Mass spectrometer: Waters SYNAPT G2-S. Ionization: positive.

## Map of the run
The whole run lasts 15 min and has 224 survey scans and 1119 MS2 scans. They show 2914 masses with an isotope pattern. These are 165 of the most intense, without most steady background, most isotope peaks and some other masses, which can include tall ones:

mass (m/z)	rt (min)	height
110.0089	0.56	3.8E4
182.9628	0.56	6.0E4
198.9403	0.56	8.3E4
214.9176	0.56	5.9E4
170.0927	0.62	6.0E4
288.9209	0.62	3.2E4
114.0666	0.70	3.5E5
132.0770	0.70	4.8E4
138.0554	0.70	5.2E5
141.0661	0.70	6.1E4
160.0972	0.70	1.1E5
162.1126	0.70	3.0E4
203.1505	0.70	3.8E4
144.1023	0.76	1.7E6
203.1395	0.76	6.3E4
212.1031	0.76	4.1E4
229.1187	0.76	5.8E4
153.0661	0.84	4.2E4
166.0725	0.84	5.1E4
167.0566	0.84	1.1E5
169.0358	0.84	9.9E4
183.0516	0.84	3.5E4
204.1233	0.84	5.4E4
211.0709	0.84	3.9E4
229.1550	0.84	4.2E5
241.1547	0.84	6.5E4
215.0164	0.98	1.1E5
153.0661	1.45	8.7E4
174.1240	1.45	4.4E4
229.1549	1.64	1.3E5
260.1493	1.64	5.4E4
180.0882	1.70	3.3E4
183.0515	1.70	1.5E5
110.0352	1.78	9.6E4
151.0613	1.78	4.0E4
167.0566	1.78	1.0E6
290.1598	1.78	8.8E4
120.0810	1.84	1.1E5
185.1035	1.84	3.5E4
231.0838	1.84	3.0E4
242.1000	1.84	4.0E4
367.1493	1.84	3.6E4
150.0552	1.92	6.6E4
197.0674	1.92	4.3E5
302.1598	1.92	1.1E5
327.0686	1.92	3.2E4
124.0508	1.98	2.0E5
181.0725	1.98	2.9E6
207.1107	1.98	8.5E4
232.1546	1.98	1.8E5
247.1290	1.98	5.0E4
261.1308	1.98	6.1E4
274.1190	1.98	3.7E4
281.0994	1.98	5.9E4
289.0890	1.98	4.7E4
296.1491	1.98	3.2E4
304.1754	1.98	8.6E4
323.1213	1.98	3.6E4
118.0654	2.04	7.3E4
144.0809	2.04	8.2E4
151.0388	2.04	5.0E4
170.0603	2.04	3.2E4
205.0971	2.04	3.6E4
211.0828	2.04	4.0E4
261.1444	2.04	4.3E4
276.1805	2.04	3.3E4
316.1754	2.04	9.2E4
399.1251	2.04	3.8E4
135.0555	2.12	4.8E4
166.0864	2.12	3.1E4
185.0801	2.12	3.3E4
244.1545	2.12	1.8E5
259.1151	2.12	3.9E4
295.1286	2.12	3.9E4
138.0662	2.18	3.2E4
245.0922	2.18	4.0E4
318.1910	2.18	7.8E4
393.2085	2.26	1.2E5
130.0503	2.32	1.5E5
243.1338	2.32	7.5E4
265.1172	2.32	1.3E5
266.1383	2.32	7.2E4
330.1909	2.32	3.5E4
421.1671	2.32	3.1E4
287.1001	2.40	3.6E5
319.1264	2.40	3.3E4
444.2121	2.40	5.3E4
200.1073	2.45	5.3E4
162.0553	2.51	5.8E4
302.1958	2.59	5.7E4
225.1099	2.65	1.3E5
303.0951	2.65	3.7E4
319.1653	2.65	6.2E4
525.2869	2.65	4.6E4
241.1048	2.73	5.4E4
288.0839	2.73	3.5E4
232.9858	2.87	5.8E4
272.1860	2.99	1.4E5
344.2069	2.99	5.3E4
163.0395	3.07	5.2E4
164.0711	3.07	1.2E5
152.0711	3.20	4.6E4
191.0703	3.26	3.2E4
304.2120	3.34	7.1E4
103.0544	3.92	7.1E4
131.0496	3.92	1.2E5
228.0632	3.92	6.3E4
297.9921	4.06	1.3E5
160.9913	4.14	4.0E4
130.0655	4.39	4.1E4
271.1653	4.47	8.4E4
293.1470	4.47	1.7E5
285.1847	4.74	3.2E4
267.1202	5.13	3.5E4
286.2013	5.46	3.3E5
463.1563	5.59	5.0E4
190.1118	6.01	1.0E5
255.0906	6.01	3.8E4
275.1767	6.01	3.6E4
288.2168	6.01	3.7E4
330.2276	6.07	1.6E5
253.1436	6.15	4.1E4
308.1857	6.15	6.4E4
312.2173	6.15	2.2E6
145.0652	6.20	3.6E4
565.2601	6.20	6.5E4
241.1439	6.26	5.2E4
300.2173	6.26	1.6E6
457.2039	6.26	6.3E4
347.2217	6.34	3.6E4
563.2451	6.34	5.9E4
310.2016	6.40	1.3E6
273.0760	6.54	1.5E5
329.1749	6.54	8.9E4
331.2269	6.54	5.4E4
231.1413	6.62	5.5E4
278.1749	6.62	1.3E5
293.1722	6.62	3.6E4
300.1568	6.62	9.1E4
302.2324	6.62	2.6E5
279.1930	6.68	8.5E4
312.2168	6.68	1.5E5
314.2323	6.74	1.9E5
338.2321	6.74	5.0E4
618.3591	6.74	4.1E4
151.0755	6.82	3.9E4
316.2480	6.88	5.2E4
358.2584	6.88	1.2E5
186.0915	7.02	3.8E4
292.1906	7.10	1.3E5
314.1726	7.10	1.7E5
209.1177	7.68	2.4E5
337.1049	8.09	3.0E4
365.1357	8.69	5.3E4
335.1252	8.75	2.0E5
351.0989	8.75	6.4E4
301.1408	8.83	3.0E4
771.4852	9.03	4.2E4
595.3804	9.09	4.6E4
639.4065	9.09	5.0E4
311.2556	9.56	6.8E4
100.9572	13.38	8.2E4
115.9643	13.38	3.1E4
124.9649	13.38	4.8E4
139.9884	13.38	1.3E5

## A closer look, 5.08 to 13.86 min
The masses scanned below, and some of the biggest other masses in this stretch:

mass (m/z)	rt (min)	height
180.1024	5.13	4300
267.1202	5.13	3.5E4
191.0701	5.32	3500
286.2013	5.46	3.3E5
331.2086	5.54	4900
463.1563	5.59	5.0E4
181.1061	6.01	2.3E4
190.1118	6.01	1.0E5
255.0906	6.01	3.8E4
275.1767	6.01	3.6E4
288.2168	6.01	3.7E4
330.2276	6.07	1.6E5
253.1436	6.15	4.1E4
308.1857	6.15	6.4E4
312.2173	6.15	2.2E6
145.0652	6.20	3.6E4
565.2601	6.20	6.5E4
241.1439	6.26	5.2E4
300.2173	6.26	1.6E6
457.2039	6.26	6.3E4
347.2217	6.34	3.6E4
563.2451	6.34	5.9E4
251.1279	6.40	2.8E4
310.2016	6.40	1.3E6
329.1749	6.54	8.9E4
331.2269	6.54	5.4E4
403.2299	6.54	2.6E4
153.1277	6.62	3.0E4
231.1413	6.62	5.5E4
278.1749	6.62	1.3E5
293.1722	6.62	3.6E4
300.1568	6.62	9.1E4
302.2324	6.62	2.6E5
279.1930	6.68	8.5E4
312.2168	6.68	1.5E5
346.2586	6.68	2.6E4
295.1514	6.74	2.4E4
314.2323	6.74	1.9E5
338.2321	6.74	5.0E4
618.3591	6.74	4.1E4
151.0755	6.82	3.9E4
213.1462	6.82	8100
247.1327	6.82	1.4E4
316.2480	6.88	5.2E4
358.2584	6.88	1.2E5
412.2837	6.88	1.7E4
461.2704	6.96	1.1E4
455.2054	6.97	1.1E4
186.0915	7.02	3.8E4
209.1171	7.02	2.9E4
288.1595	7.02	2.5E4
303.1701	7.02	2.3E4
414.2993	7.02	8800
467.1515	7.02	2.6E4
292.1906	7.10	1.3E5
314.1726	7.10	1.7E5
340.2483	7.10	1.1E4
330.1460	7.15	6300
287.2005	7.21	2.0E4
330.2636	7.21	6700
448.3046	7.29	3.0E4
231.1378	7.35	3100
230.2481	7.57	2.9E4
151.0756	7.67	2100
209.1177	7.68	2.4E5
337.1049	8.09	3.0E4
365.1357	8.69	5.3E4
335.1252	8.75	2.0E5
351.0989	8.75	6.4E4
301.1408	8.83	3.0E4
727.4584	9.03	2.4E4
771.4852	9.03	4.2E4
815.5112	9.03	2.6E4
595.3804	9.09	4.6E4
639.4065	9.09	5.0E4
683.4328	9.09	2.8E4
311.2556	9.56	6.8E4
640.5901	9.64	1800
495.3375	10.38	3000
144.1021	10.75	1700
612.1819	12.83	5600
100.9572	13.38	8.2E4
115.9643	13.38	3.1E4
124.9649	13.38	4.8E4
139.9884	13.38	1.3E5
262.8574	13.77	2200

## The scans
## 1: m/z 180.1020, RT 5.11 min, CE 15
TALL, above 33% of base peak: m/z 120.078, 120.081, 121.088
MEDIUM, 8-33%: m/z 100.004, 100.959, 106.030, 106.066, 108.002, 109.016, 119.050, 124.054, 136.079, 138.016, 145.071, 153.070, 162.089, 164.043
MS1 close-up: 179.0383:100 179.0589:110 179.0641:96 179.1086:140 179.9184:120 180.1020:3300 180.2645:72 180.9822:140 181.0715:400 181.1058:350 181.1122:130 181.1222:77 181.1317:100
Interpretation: Ion formula C10H14NO2+; adduct and structure open. (p = 0.95).
Fragment ions: m/z 106.030 C6H4NO+ (loss of C4H10O); m/z 106.066 C7H8N+ (loss of C3H6O2); m/z 119.050 C8H7O+ (loss of C2H7NO); m/z 120.081 C8H10N+ (loss of C2H4O2)

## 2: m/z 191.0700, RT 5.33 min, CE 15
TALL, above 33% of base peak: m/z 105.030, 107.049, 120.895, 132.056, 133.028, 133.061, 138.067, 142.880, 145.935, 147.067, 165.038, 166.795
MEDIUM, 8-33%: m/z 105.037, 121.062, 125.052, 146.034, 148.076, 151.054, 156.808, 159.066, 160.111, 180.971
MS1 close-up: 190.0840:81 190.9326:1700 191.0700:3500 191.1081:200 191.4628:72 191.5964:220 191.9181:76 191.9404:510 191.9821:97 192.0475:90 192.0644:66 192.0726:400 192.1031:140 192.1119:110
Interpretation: Ion formula probably C11H11O3+. Much of the strong signal is not assigned to this ion.

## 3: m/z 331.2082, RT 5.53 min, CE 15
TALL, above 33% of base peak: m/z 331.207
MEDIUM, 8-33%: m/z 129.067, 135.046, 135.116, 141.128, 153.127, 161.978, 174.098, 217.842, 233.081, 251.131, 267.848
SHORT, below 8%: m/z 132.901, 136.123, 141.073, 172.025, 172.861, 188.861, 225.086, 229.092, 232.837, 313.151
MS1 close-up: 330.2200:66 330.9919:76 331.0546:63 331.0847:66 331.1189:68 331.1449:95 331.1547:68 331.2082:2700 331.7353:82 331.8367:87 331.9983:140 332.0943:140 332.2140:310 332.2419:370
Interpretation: By mass alone: 141.128 C9H17O+. Formula: undetermined. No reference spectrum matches.

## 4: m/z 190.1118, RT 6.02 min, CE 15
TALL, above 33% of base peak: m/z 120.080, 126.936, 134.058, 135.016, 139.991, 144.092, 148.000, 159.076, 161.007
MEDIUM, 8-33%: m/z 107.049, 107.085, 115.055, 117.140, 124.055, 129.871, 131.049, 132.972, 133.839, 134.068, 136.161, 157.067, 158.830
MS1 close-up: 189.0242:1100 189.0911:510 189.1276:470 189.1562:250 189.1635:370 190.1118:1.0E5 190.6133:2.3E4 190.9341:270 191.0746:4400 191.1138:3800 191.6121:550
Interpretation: By mass alone: 115.055 C9H7+. Formula: undetermined. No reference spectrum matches.

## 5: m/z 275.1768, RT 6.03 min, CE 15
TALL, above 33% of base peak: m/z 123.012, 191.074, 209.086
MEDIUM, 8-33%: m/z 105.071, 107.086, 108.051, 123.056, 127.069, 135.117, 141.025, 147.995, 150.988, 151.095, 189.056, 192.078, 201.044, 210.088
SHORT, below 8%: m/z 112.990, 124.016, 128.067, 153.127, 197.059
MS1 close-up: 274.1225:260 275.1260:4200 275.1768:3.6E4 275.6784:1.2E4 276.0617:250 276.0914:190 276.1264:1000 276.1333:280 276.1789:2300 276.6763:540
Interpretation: By mass alone: 135.117 C10H15+, 107.086 C8H11+, 105.071 C8H9+. Formula: undetermined. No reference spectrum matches.

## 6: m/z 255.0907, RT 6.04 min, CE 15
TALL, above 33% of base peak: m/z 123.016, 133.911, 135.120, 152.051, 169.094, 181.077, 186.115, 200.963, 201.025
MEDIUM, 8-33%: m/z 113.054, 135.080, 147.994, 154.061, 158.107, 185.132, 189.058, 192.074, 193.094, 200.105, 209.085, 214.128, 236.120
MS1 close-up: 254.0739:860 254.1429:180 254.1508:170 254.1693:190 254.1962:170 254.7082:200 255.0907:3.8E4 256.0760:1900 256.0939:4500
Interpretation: Losses from the precursor: CH2O2 to 209.085. Formula: undetermined. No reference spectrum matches.

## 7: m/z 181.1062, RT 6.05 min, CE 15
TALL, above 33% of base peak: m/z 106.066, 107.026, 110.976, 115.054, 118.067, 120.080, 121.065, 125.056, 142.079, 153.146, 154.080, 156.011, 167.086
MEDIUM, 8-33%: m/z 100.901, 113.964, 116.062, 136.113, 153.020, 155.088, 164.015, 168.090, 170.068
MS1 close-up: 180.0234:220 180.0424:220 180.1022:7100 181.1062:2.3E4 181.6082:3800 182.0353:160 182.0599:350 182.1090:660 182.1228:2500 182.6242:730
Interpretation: Formula: undetermined. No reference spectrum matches.

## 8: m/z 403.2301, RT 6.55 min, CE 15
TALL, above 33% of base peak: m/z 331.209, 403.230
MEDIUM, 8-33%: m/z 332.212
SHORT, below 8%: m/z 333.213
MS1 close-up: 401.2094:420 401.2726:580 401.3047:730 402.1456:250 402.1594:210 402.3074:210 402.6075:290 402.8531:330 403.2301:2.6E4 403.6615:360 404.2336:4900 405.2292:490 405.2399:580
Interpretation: C18H36NaO8+; most likely C18H36O8 as [M+Na]+. No structure assigned. (p = 0.85)

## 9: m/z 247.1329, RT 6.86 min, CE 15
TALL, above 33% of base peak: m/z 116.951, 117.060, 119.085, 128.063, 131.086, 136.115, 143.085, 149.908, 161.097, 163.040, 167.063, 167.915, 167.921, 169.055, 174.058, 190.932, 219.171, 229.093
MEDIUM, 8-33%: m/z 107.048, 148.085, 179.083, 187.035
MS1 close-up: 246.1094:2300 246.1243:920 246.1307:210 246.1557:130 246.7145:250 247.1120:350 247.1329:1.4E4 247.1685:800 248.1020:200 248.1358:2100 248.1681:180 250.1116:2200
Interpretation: Ion formula C15H19O3+; adduct and structure open. Much of the strong signal is not assigned to this ion.

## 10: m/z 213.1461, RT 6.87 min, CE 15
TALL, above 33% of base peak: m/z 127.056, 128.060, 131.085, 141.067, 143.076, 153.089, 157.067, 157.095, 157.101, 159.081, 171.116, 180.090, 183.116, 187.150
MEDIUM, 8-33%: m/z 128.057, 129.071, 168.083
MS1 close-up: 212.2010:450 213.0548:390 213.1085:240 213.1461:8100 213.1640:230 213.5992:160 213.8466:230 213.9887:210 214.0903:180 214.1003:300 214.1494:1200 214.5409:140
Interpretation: Formula: undetermined. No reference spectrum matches.

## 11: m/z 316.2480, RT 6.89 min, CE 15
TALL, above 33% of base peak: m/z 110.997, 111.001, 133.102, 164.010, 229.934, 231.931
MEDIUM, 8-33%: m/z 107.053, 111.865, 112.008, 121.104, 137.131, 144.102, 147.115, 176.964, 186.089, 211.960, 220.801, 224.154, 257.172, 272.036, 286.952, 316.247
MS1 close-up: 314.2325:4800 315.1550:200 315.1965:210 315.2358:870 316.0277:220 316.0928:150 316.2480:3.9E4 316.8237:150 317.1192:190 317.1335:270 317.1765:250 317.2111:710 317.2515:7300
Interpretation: Ion formula probably C17H34NO4+. A better scan would help confirm this. Much of the strong signal is not assigned to this ion.

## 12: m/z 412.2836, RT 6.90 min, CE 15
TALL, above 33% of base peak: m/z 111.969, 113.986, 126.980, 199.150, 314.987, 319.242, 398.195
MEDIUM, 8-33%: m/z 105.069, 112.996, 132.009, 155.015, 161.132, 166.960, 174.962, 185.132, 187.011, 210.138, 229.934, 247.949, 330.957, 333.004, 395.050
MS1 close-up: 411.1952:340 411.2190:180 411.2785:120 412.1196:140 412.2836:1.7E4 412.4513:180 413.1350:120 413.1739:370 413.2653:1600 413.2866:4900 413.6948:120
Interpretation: Ion formula probably C26H38NO3+. A better scan would help confirm this. Much of the strong signal is not assigned to this ion.

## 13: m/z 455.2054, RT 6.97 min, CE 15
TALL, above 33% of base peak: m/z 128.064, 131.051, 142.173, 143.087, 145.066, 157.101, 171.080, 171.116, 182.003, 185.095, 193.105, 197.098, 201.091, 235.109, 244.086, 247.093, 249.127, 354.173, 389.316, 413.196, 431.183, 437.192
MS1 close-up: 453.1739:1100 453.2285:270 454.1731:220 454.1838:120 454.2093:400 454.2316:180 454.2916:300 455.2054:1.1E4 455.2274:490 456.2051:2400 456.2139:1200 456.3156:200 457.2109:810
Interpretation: Ion formula probably C26H31O7+.

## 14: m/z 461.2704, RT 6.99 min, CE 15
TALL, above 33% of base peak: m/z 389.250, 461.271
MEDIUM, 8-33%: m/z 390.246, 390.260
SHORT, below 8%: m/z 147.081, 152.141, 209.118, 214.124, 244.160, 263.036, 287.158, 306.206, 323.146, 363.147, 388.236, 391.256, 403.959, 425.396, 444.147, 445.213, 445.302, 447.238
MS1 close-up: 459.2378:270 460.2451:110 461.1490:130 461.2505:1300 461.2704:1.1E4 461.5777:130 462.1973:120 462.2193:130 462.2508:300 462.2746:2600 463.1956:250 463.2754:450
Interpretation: C21H42NaO9+; most likely C21H42O9 as [M+Na]+. No structure assigned. A better scan would help confirm this. (p = 0.73).
Fragment ions: m/z 209.118 C12H17O3+; m/z 389.250 C18H38NaO7+ (loss of C3H4O2); m/z 461.271 precursor
Chance of each structure for C21H42O9 [M+Na]+: CC(O)COC(C)COC(C)COC(C)COC(C)COC(C)COCCC(=O)O 0.17; CC(O)COC(C)COC(C)COC(C)COC(C)COC(C)COC(C)C(=O)O (in silico) 0.08; other 0.75

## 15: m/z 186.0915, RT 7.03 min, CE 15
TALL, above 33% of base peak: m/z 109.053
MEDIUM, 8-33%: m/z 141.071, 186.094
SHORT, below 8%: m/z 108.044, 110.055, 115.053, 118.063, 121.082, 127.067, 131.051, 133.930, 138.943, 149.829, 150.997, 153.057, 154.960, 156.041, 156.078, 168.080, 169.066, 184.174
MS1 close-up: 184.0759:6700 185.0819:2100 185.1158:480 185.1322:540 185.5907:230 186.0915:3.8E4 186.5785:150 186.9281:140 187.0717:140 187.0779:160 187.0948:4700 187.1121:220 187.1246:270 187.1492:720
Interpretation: Tentatively 4-Hydroxydiphenylamine, Oc1ccc(Nc2ccccc2)cc1 or a related isomer (C12H11NO, [M+H]+). (p = 0.55).
Fragment ions: m/z 108.044 C6H6NO+ (loss of C6H6); m/z 115.053 C9H7+ (loss of C3H5NO); m/z 141.071 C11H9+ (loss of CH3NO); m/z 169.066 C12H9O+ (loss of NH3); m/z 186.094 precursor
Chance of each structure for C12H11NO [M+H]+: 4-Hydroxydiphenylamine, Oc1ccc(Nc2ccccc2)cc1 0.34; 3-hydroxydiphenylamine, Oc1cccc(Nc2ccccc2)c1 0.18; other 0.48

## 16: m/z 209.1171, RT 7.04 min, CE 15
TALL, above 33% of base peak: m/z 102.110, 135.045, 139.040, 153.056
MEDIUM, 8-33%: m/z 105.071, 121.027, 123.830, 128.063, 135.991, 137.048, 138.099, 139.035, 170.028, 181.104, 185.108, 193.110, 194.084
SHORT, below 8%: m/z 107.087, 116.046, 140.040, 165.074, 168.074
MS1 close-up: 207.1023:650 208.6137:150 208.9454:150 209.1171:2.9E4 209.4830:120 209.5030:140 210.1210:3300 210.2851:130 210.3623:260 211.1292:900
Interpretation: Ion formula probably C12H17O3+. (p = 0.84).
Fragment ions: m/z 105.071 C8H9+; m/z 107.087 C8H11+; m/z 121.027 C7H5O2+ (loss of C5H12O); m/z 135.045 C8H7O2+ (loss of C4H10O); m/z 139.040 C7H7O3+ (loss of C5H10); m/z 153.056 C8H9O3+ (loss of C4H8)

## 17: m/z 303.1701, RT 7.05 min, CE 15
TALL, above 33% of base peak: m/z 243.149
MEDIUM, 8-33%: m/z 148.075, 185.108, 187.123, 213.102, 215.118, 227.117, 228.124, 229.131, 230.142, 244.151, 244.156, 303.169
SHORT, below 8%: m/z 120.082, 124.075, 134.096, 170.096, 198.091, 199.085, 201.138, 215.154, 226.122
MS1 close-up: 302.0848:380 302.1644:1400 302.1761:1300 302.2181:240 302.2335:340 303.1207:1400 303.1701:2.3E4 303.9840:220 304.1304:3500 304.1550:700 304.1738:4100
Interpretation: Tentatively CCC1=C(C)C(=O)NC1=Cc1[nH]c(C)c(CCC(=O)O)c1C or a related isomer (C17H22N2O3, [M+H]+). (p = 0.51). Likely class: Tetrapyrroles and derivatives.
Fragment ions: m/z 120.082 C8H10N+; m/z 124.075 C7H10NO+; m/z 134.096 C9H12N+; m/z 148.075 C9H10NO+; m/z 170.096 C12H12N+; m/z 185.108 C12H13N2+; m/z 187.123 C12H15N2+; m/z 198.091 C13H12NO+; m/z 199.085 C12H11N2O+; m/z 201.138 C13H17N2+; m/z 213.102 C13H13N2O+ (loss of C4H10O2); m/z 215.118 C13H15N2O+ (loss of C4H8O2); m/z 215.154 C14H19N2+ (loss of C3H4O3); m/z 226.122 C15H16NO+ (loss of C2H7NO2); m/z 227.117 C14H15N2O+ (loss of C3H8O2); m/z 243.149 C15H19N2O+ (loss of C2H4O2); m/z 303.169 precursor
Chance of each structure for C17H22N2O3 [M+H]+: CCC1=C(C)C(=O)NC1=Cc1[nH]c(C)c(CCC(=O)O)c1C 0.20; CCC1=C(CC)C(=Cc2[nH]cc(CCC(=O)O)c2C)NC1=O 0.04; CCC1=C(C)C(=O)NC1=Cc1cc(C)c(CCCC(=O)O)[nH]1 0.03; other 0.73

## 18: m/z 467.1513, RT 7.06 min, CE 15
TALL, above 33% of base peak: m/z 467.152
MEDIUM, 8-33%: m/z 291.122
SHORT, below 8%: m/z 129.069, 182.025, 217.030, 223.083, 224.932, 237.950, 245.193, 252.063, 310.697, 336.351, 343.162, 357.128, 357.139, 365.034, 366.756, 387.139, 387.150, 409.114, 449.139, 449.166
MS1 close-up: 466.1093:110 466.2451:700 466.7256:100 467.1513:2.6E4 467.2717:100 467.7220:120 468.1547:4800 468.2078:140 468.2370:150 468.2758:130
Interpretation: Ion formula probably C20H28NaO11+. A better scan would help confirm this. (p = 0.80).
Fragment ions: m/z 129.069 C10H9+; m/z 223.083 C8H15O7+; m/z 357.139 C13H25O11+; m/z 387.139 C19H24NaO7+ (loss of CH4O4); m/z 449.139 C20H26NaO10+ (loss of H2O); m/z 467.152 precursor

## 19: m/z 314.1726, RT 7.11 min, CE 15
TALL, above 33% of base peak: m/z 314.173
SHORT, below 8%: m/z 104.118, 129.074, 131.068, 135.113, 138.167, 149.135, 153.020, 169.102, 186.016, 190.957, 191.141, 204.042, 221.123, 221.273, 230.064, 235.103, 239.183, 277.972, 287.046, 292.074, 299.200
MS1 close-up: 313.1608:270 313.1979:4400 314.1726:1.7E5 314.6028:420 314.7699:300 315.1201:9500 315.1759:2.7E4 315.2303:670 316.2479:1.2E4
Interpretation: Ion formula C17H25NNaO3+; adduct and structure open. Another ion of the same compound would help confirm this.

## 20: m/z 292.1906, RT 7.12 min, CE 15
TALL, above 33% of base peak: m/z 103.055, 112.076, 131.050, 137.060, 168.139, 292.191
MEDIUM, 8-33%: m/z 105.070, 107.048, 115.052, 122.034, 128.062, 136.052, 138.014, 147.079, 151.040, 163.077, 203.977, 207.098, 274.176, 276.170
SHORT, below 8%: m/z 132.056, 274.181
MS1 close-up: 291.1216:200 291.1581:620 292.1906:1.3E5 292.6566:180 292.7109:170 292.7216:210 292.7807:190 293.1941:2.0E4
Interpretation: C17H26NO3+; most likely C17H25NO3 as [M+H]+. No structure assigned. (p = 0.95).
Fragment ions: m/z 103.055 C8H7+; m/z 105.070 C8H9+; m/z 107.048 C7H7O+; m/z 112.076 C6H10NO+; m/z 131.050 C9H7O+; m/z 137.060 C8H9O2+; m/z 147.079 C10H11O+; m/z 151.040 C8H7O3+; m/z 168.139 C10H18NO+; m/z 274.181 C17H24NO2+ (loss of H2O); m/z 292.191 precursor
Chance of each structure for C17H25NO3 [M+H]+: COc1cc(CCCCC(=O)N2CCCCC2)ccc1O (in silico) 0.16; other 0.84

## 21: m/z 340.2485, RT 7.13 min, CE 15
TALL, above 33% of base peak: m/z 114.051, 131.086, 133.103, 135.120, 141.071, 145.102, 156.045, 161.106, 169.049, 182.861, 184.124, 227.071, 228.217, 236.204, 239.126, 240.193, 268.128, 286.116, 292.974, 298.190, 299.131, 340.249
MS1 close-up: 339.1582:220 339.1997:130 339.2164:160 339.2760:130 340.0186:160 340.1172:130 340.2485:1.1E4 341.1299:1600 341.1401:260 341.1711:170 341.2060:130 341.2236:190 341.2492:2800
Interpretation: Ion formula probably C19H34NO4+. A better scan would help confirm this. Much of the strong signal is not assigned to this ion.

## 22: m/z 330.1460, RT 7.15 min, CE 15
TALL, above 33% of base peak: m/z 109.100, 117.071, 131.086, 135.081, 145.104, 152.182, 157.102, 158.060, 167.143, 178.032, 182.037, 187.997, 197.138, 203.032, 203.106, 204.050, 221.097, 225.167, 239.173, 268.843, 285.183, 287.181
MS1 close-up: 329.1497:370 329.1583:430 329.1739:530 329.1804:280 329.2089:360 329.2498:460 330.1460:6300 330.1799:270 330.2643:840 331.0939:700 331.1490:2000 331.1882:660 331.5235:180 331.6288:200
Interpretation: Ion formula C17H25KNO3+; adduct and structure open. Another ion of the same compound would help confirm this. Much of the strong signal is not assigned to this ion.

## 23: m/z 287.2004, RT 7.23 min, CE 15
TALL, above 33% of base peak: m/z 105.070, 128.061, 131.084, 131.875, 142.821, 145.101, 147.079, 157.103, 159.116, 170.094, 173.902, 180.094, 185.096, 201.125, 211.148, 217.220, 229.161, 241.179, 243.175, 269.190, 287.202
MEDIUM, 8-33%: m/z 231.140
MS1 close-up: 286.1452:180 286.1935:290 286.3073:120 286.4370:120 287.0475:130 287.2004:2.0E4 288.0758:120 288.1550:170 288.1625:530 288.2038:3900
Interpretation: Ion formula C19H27O2+; adduct and structure open.

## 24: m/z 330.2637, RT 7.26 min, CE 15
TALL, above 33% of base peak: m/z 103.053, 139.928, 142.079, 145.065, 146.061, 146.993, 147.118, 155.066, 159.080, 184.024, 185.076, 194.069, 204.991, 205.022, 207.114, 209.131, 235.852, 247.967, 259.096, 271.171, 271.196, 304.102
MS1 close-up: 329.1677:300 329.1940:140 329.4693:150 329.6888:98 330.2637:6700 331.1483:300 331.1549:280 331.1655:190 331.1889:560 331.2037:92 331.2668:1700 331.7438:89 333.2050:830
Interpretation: Ion formula probably C18H36NO4+. A better scan would help confirm this. Much of the strong signal is not assigned to this ion.

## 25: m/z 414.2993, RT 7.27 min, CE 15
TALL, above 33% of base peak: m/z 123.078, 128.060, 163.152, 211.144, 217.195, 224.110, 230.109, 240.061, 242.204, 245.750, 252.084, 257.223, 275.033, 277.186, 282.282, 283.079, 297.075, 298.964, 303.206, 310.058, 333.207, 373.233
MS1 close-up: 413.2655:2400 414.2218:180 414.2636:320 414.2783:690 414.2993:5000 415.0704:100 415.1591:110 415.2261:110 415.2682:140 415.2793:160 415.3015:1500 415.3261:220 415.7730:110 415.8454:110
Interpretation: Ion formula probably C26H40NO3+. A better scan would help confirm this. Much of the strong signal is not assigned to this ion.

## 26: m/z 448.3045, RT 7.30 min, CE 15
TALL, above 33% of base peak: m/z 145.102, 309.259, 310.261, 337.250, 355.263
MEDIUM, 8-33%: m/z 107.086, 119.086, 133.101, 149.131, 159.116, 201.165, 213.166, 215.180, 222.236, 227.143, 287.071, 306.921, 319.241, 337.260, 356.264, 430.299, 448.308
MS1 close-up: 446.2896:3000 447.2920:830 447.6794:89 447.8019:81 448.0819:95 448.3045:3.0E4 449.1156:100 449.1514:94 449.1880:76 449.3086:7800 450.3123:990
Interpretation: Ion formula probably C26H42NO5+. (p = 0.88).
Fragment ions: m/z 107.086 C8H11+; m/z 119.086 C9H11+; m/z 133.101 C10H13+; m/z 145.102 C11H13+; m/z 149.131 C11H17+; m/z 159.116 C12H15+; m/z 201.165 C15H21+; m/z 213.166 C16H21+; m/z 215.180 C16H23+; m/z 227.143 C16H19O+; m/z 309.259 C23H33+; m/z 319.241 C24H31+; m/z 337.250 C24H33O+; m/z 355.263 C24H35O2+ (loss of C2H7NO3); m/z 430.299 C26H40NO4+ (loss of H2O); m/z 448.308 precursor

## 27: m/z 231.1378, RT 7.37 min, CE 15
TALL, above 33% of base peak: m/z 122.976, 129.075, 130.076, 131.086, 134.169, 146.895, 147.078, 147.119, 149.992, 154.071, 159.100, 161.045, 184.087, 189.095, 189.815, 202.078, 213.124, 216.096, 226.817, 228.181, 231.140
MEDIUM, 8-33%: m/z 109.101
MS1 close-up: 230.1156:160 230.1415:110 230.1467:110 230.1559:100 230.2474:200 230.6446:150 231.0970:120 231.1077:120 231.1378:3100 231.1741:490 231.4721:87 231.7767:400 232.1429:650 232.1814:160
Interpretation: Ion formula probably C15H19O2+. Much of the strong signal is not assigned to this ion.

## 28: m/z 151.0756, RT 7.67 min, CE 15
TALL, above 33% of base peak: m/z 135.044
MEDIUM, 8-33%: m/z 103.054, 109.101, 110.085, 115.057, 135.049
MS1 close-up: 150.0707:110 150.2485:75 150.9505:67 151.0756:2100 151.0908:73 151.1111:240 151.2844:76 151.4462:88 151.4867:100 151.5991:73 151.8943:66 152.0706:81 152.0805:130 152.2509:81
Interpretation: Ion formula probably C9H11O2+. (p = 0.86) The spectrum may be mixed.
Fragment ions: m/z 103.054 C8H7+ (loss of CH4O2); m/z 135.044 C8H7O2+ (loss of CH4)
Chance of each structure for C9H10O2 [M+H]+: 4-vinyl-3-methoxyphenol, C=Cc1ccc(O)cc1OC 0.08; 1-methoxy-1,4-dihydro-2-benzofuran, COC1OC=C2CC=CC=C21 0.04; 4-prop-1-en-2-ylbenzene-1,2-diol, C=C(C)c1ccc(O)c(O)c1 (in silico) 0.03; other 0.85

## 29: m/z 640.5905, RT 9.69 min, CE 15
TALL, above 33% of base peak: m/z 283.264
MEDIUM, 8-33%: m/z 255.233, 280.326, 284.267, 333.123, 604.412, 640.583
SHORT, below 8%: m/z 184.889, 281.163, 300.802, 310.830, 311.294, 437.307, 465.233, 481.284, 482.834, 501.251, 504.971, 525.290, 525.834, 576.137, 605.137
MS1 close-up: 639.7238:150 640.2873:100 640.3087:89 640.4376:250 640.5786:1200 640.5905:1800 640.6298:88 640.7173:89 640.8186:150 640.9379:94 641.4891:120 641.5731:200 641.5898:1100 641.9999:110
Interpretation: Ion formula probably C39H78NO5+. A better scan would help confirm this. (p = 0.85) The spectrum may be mixed.
Fragment ions: m/z 255.233 C16H31O2+; m/z 283.264 C18H35O2+; m/z 311.294 C20H39O2+; m/z 640.583 precursor

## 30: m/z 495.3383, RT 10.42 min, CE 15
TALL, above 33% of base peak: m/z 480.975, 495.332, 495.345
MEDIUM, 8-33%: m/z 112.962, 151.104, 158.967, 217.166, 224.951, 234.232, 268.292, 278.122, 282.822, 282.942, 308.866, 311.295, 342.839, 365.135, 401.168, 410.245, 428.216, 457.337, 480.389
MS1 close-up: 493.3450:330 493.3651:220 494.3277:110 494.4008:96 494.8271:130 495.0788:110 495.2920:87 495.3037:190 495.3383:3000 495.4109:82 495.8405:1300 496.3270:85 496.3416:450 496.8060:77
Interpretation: Reads as multiply charged ion. Another ion of the same compound would help confirm this. (p = 0.90)

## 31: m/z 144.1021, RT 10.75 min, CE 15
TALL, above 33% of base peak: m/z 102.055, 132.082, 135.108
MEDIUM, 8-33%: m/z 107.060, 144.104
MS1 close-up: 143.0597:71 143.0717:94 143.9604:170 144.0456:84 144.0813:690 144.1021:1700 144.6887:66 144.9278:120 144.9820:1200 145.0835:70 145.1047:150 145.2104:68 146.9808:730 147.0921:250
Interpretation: Ion formula C7H14NO2+; adduct and structure open. (p = 0.93).
Fragment ions: m/z 102.055 C4H8NO2+ (loss of C3H6); m/z 144.104 precursor

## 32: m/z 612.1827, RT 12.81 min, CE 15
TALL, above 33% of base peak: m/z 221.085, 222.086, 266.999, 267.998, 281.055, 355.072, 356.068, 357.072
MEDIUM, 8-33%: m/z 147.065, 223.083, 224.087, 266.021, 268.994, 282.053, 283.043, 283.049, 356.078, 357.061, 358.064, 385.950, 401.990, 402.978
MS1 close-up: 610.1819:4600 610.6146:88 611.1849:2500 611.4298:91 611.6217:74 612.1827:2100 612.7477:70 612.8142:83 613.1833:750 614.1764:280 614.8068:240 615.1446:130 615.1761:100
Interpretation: Reads as siloxane background ion. (p = 0.95)

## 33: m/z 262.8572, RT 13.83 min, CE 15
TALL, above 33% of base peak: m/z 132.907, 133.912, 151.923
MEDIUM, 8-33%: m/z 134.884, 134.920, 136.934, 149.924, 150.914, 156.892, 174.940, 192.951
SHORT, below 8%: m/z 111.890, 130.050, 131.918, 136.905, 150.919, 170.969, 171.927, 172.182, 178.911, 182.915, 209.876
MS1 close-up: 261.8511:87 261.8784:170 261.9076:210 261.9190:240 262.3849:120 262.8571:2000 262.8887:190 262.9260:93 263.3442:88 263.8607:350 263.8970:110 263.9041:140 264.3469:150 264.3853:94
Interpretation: Formula: undetermined. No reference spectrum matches.

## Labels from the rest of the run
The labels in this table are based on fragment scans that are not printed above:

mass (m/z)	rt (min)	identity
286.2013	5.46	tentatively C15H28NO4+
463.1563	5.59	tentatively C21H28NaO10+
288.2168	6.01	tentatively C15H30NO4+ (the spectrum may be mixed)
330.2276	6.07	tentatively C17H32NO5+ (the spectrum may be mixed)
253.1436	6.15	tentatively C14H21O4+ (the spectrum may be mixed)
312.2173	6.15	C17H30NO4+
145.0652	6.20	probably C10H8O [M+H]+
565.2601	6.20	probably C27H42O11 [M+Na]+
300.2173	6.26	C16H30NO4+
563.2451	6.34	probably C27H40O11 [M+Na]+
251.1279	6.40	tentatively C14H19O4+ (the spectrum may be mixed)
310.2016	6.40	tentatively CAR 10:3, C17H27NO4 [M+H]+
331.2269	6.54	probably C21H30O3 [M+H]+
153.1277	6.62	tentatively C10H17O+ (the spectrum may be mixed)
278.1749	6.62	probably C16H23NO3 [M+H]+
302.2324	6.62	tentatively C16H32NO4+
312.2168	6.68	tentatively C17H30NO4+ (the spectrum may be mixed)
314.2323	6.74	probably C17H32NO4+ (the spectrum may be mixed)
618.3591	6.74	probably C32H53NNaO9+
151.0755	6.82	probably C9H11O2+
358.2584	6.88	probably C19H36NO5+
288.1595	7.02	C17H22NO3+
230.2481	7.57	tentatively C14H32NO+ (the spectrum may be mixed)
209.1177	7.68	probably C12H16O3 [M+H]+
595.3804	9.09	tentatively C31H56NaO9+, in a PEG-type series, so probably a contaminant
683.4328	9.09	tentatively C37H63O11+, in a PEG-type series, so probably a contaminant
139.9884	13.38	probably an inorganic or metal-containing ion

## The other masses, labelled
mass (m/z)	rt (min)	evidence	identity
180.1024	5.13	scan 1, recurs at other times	C10H14NO2+ (perhaps background, or a peak's tail)
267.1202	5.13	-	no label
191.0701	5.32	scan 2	tentatively C11H11O3+ (the spectrum may be mixed)
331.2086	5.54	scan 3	no label
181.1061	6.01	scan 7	no label
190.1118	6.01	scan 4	no label
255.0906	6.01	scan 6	no label
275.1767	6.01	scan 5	no label
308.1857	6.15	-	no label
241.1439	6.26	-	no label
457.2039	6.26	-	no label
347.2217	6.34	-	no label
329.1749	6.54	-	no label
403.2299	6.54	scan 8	probably C18H36O8 [M+Na]+
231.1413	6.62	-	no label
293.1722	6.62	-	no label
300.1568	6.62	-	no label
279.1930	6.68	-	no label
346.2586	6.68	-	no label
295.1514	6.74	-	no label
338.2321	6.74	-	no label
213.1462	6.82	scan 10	no label
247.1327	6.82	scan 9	probably C15H19O3+ (the spectrum may be mixed)
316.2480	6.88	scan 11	tentatively C17H34NO4+ (the spectrum may be mixed)
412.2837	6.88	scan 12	tentatively C26H38NO3+ (the spectrum may be mixed)
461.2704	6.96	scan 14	probably C21H42O9 [M+Na]+
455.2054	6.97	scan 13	tentatively C26H31O7+
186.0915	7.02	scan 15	tentatively 4-Hydroxydiphenylamine or an isomer, C12H11NO [M+H]+, usually a lab contaminant
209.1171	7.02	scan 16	tentatively C12H17O3+
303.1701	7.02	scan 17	tentatively CCC1=C(C)C(=O)NC1=Cc1[nH]c(C)c(CCC(=O)O)c1C or an isomer, C17H22N2O3 [M+H]+
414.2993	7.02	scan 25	tentatively C26H40NO3+ (the spectrum may be mixed)
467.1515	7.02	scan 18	tentatively C20H28NaO11+
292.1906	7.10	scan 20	probably C17H25NO3 [M+H]+
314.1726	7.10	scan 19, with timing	probably [M+Na]+ of the molecule that gives 292.1906 (C17H25NO3)
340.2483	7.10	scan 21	tentatively C19H34NO4+ (the spectrum may be mixed)
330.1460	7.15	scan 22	probably C17H25KNO3+ (the spectrum may be mixed)
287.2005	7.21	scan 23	probably C19H27O2+
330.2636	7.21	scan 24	tentatively C18H36NO4+ (the spectrum may be mixed)
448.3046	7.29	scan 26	tentatively C26H42NO5+
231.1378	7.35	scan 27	tentatively C15H19O2+ (the spectrum may be mixed)
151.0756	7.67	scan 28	tentatively C9H11O2+ (the spectrum may be mixed)
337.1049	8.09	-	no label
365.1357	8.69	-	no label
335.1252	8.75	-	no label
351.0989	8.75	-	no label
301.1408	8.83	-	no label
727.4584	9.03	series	probably an ethoxylated polymer, in a series 44.026 Da apart in neutral mass
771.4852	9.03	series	probably an ethoxylated polymer, in a series 44.026 Da apart in neutral mass
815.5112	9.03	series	probably an ethoxylated polymer, in a series 44.026 Da apart in neutral mass
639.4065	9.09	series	probably an ethoxylated polymer, in a series 44.026 Da apart in neutral mass
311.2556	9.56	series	probably an ethoxylated polymer, in a series 44.026 Da apart in neutral mass
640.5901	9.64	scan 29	tentatively C39H78NO5+ (the spectrum may be mixed)
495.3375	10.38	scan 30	probably a multiply charged ion
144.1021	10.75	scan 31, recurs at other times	C7H14NO2+ (perhaps background, or a peak's tail)
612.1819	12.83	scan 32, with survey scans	probably an isotope peak of 610.1824
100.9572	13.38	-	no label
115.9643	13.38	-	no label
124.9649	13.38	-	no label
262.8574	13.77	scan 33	no label

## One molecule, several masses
- At 7.10 min, 2 masses probably come from one molecule, C17H25NO3: 292.1906 [M+H]+ and 314.1726 [M+Na]+.